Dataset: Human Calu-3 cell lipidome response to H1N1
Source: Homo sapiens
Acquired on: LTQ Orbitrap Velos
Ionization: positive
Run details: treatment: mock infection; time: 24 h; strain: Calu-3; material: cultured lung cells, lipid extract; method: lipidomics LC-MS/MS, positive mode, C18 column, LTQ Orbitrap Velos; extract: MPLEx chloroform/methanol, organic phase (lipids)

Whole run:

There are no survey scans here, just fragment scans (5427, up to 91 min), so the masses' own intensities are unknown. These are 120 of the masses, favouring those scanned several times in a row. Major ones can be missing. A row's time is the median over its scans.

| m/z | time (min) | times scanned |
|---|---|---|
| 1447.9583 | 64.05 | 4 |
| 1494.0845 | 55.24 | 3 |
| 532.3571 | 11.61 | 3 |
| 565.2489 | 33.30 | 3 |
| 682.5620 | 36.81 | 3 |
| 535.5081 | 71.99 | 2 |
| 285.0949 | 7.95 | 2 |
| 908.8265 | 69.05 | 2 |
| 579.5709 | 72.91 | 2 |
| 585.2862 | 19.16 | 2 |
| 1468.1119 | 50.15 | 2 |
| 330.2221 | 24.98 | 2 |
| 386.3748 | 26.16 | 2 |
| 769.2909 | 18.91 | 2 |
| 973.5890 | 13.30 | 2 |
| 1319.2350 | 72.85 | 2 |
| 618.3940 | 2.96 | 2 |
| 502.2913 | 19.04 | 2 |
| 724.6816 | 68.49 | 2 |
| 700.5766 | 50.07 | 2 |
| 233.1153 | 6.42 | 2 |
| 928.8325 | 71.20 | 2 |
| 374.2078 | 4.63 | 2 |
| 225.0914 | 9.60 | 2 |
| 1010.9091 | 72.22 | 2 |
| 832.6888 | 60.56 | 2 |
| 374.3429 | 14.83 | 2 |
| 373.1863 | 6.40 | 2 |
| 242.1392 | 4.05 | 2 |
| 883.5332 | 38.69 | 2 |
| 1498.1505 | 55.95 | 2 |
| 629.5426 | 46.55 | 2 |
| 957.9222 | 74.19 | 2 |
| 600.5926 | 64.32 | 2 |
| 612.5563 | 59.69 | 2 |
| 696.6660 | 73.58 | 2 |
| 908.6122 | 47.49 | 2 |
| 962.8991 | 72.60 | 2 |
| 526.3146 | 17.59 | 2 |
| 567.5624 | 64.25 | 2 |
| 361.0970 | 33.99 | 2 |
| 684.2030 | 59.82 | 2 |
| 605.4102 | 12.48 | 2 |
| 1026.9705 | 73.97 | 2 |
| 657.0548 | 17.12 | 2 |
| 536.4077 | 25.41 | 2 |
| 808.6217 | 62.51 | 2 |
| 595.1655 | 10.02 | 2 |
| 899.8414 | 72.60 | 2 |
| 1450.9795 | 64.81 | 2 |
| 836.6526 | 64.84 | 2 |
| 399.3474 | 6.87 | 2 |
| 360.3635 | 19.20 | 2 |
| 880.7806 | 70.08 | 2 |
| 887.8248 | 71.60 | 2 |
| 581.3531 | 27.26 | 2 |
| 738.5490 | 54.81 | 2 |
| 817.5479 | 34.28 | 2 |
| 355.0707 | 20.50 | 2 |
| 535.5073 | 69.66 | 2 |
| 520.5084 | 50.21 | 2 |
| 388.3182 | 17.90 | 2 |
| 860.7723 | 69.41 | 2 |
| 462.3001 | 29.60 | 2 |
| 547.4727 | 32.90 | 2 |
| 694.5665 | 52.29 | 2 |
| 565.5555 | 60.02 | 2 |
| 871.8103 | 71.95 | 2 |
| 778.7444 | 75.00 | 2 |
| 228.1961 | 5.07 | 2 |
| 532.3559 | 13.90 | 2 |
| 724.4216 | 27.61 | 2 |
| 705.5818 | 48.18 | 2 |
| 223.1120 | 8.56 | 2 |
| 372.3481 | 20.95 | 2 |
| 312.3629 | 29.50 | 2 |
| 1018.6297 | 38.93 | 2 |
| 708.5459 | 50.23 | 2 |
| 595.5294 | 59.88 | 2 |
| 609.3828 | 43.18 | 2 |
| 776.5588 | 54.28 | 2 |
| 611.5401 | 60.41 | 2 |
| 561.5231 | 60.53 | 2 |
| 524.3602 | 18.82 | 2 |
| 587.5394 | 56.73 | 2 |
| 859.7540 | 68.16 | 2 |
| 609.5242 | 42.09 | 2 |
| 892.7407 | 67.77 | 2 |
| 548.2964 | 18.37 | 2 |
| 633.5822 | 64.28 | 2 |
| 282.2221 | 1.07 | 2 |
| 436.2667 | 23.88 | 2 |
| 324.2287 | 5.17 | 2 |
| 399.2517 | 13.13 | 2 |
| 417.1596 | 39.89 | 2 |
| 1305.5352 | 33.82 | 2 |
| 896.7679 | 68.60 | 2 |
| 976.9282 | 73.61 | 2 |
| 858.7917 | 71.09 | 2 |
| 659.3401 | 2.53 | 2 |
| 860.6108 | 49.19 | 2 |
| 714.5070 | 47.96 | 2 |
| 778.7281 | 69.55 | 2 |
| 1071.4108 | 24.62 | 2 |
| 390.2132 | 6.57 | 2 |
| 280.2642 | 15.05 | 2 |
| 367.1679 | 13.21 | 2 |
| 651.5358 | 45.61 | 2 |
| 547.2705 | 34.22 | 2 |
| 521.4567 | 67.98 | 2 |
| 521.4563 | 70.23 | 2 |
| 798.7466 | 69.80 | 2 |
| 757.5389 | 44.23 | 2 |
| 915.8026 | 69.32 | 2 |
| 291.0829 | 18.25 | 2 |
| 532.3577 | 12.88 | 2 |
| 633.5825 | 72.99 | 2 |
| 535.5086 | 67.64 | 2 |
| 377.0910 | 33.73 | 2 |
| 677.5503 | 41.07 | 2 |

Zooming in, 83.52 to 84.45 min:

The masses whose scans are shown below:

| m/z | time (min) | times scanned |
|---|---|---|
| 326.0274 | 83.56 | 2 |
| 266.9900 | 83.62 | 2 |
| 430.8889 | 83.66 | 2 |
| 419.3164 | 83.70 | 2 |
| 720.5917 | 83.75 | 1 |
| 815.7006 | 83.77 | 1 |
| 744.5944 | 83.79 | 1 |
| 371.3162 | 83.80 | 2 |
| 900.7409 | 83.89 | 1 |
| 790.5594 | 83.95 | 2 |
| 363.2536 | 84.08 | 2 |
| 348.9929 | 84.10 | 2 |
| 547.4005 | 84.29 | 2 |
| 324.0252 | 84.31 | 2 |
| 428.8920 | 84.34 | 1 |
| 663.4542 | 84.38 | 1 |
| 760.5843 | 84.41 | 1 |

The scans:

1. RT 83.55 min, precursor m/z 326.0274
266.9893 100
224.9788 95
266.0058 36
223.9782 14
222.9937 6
Likely inorganic or metal-containing ion. This scan alone may not settle the call.

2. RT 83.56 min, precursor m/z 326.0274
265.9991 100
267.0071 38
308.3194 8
Likely inorganic or metal-containing ion. This scan alone may not settle the call.

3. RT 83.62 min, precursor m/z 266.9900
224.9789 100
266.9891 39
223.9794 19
Likely inorganic or metal-containing ion.

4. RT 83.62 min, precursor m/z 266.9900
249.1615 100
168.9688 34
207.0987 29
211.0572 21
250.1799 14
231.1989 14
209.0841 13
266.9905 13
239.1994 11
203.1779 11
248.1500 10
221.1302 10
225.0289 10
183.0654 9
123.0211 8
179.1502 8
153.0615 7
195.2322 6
Likely inorganic or metal-containing ion. This scan alone may not settle the call.

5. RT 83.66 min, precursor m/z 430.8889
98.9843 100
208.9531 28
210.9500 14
Likely inorganic or metal-containing ion.

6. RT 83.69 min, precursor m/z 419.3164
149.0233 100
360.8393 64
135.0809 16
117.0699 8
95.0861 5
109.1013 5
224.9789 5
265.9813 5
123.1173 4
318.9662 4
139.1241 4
Likely formula C26H42O4 ([M+H]+, ion C26H43O4+).
Peaks: 95.0861: C7H11+; 109.1013: C8H13+; 117.0699: C9H9+; 123.1173: C9H15+; 135.0809: C9H11O+; 149.0233: C8H5O3+

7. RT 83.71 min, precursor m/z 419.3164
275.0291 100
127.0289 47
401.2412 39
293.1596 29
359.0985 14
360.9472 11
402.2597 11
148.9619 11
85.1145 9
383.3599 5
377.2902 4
Best ion formula, uncertain: C26H43O4+. This scan alone may not settle the call. Much of the strong signal is not assigned to this ion.

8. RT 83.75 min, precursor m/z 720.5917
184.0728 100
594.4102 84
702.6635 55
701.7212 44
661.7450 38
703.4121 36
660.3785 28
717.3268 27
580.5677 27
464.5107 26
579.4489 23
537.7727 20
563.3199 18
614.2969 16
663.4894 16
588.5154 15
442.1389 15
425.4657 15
Lipid: PC O-32:0 (C40H82NO7P, [M+H]+).
Peaks: 184.0728: C5H15NO4P+; 580.5677: C37H74NO3+ loss of C3H9O4P

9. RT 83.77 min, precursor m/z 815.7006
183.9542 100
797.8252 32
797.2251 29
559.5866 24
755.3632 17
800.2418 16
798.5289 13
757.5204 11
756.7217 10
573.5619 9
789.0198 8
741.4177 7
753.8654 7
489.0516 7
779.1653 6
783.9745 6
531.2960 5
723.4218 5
Best ion formula, uncertain: C47H96N2O6P+.

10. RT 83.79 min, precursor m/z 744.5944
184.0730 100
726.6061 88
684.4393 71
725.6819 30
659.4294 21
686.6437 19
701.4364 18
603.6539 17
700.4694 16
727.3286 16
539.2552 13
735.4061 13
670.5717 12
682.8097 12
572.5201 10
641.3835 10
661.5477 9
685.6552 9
[M+H]+ of PC O-34:2, C42H82NO7P (rule-based lipid annotation). Only the total of carbons and double bonds is known.
Peaks: 184.0730: C5H15NO4P+; 572.5201: C34H71NO3P+ loss of C8H12O4

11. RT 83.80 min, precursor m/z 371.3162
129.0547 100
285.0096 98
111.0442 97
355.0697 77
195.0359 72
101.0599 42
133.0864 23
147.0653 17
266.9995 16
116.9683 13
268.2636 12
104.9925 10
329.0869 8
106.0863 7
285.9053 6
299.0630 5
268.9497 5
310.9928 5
Tentatively Di(2-ethylhexyl) adipate, CCCCC(CC)COC(=O)CCCCC(=O)OCC(CC)CCCC (C22H42O4, [M+H]+).

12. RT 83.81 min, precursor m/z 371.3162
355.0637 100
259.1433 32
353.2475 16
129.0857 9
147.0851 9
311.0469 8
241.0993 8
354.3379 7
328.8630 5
The ion is C22H43O4+. This scan alone may not settle the call. Much of the strong signal is not assigned to this ion.

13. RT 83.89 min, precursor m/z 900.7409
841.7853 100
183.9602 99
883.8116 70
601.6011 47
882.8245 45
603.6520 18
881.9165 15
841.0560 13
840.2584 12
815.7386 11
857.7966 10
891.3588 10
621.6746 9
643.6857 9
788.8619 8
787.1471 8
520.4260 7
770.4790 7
Best ion formula, uncertain: C52H103NO8P+. This scan alone may not settle the call. Much of the strong signal is not assigned to this ion.

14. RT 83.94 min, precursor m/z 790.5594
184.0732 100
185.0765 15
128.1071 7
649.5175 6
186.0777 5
Likely formula C42H80NO10P ([M+H]+, ion C42H81NO10P+). This scan alone may not settle the call.
Peaks: 128.1071: C7H14NO+; 184.0732: C5H15NO4P+; 649.5175: C36H74O7P+ loss of C6H7NO3

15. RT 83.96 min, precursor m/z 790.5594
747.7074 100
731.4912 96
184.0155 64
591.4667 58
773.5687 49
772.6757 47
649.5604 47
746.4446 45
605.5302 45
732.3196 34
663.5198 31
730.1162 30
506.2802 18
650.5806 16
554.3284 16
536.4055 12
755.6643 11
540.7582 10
Best ion formula, uncertain: C42H81NO10P+. This scan alone may not settle the call.

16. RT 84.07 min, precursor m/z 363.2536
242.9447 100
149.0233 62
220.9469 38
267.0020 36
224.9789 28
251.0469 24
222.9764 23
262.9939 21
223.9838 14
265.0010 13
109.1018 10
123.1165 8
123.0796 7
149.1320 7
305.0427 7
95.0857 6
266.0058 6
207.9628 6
Best ion formula, uncertain: C22H35O4+. Much of the strong signal is not assigned to this ion.

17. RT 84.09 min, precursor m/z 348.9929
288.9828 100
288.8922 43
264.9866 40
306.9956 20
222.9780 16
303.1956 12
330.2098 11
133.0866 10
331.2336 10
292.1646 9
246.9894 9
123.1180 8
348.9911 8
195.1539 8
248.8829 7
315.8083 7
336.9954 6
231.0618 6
Likely inorganic or metal-containing ion.

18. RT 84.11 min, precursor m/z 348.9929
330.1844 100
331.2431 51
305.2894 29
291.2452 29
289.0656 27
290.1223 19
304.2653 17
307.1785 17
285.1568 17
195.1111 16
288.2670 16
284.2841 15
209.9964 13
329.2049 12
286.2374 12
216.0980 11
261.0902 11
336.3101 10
Likely inorganic or metal-containing ion. This scan alone may not settle the call.

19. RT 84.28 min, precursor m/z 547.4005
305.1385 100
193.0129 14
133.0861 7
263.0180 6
Likely formula C33H54O6 ([M+H]+, ion C33H55O6+). Class: Benzene and substituted derivatives.
Ranked candidates for C33H54O6 [M+H]+: Tris(2-ethylhexyl)trimellitate, CCCCC(CC)COC(=O)c1ccc(C(=O)OCC(CC)CCCC)c(C(=O)OCC(CC)CCCC)c1, p=25%; trioctyl benzene-1,2,4-tricarboxylate, CCCCCCCCOC(=O)c1ccc(C(=O)OCCCCCCCC)c(C(=O)OCCCCCCCC)c1, p=19%; tris(6-methylheptyl) benzene-1,2,4-tricarboxylate, CC(C)CCCCCOC(=O)c1ccc(C(=O)OCCCCCC(C)C)c(C(=O)OCCCCCC(C)C)c1, p=5%; not listed, p=51%
Peaks: 193.0129: C9H5O5+; 305.1385: C17H21O5+

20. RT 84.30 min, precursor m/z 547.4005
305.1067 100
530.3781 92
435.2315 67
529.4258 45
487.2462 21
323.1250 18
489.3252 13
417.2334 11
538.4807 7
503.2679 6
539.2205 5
The ion is C33H55O6+. This scan alone may not settle the call. Much of the strong signal is not assigned to this ion.

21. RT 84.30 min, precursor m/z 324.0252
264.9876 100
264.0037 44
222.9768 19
Mass differences fit C2H4O2 to 264.0037. Candidate ion formulas, none certain: C8H16KNO8P+ 0.17. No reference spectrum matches.

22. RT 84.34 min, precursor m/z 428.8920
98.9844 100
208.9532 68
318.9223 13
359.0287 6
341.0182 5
The ion is C9H16Cl6O4P+.

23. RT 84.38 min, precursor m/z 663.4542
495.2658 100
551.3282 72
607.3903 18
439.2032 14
[M+H]+ of C42H63O4P, probably Tris(2,4-di-tert-butylphenyl)phosphate, CC(C)(C)c1ccc(OP(=O)(Oc2ccc(C(C)(C)C)cc2C(C)(C)C)Oc2ccc(C(C)(C)C)cc2C(C)(C)C)c(C(C)(C)C)c1.
Ranked candidates for C42H63O4P [M+H]+: Tris(2,4-di-tert-butylphenyl)phosphate, CC(C)(C)c1ccc(OP(=O)(Oc2ccc(C(C)(C)C)cc2C(C)(C)C)Oc2ccc(C(C)(C)C)cc2C(C)(C)C)c(C(C)(C)C)c1, p=80%; tris(3,5-ditert-butylphenyl) phosphate, CC(C)(C)c1cc(OP(=O)(Oc2cc(C(C)(C)C)cc(C(C)(C)C)c2)Oc2cc(C(C)(C)C)cc(C(C)(C)C)c2)cc(C(C)(C)C)c1, p=4%; not listed, p=16%
Peaks: 439.2032: C26H32O4P+; 495.2658: C30H40O4P+ loss of C12H24; 551.3282: C34H48O4P+ loss of C8H16; 607.3903: C38H56O4P+ loss of C4H8

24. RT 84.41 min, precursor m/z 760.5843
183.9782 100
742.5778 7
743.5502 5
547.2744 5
Best ion formula, uncertain: C42H83NO8P+. This scan alone may not settle the call.

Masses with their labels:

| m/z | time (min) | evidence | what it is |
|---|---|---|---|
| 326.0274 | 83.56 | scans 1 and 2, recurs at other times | probably an inorganic or metal-containing ion (perhaps background, or a peak's tail) |
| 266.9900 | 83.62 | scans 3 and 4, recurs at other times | probably an inorganic or metal-containing ion (perhaps background, or a peak's tail) |
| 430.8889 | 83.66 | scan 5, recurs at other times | probably an inorganic or metal-containing ion (perhaps background, or a peak's tail) |
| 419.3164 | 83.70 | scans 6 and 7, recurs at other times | probably C26H42O4 [M+H]+ (perhaps background, or a peak's tail) |
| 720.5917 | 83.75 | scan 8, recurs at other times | PC O-32:0, C40H82NO7P [M+H]+ (perhaps background, or a peak's tail) |
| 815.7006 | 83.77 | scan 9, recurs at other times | tentatively C47H96N2O6P+ (perhaps background, or a peak's tail) |
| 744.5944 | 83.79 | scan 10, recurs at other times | PC O-34:2, C42H82NO7P [M+H]+ (perhaps background, or a peak's tail) |
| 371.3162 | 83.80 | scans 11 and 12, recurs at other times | tentatively Di(2-ethylhexyl) adipate, C22H42O4 [M+H]+, usually a lab contaminant (perhaps background, or a peak's tail) |
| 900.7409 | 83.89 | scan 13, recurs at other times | tentatively C52H103NO8P+ (the spectrum may be mixed) (perhaps background, or a peak's tail) |
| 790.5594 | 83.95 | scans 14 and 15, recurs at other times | probably C42H80NO10P [M+H]+ (perhaps background, or a peak's tail) |
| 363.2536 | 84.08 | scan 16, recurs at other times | tentatively C22H35O4+ (the spectrum may be mixed) (perhaps background, or a peak's tail) |
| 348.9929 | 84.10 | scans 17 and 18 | probably an inorganic or metal-containing ion |
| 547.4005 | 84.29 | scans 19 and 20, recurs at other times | probably C33H54O6 [M+H]+ (perhaps background, or a peak's tail) |
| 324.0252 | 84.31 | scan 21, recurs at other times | unknown (perhaps background, or a peak's tail) |
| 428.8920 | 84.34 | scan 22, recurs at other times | probably C9H16Cl6O4P+ (perhaps background, or a peak's tail) |
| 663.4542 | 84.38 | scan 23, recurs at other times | likely Tris(2,4-di-tert-butylphenyl)phosphate, C42H63O4P [M+H]+, usually a lab contaminant (perhaps background, or a peak's tail) |
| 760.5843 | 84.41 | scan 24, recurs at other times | tentatively C42H83NO8P+ (perhaps background, or a peak's tail) |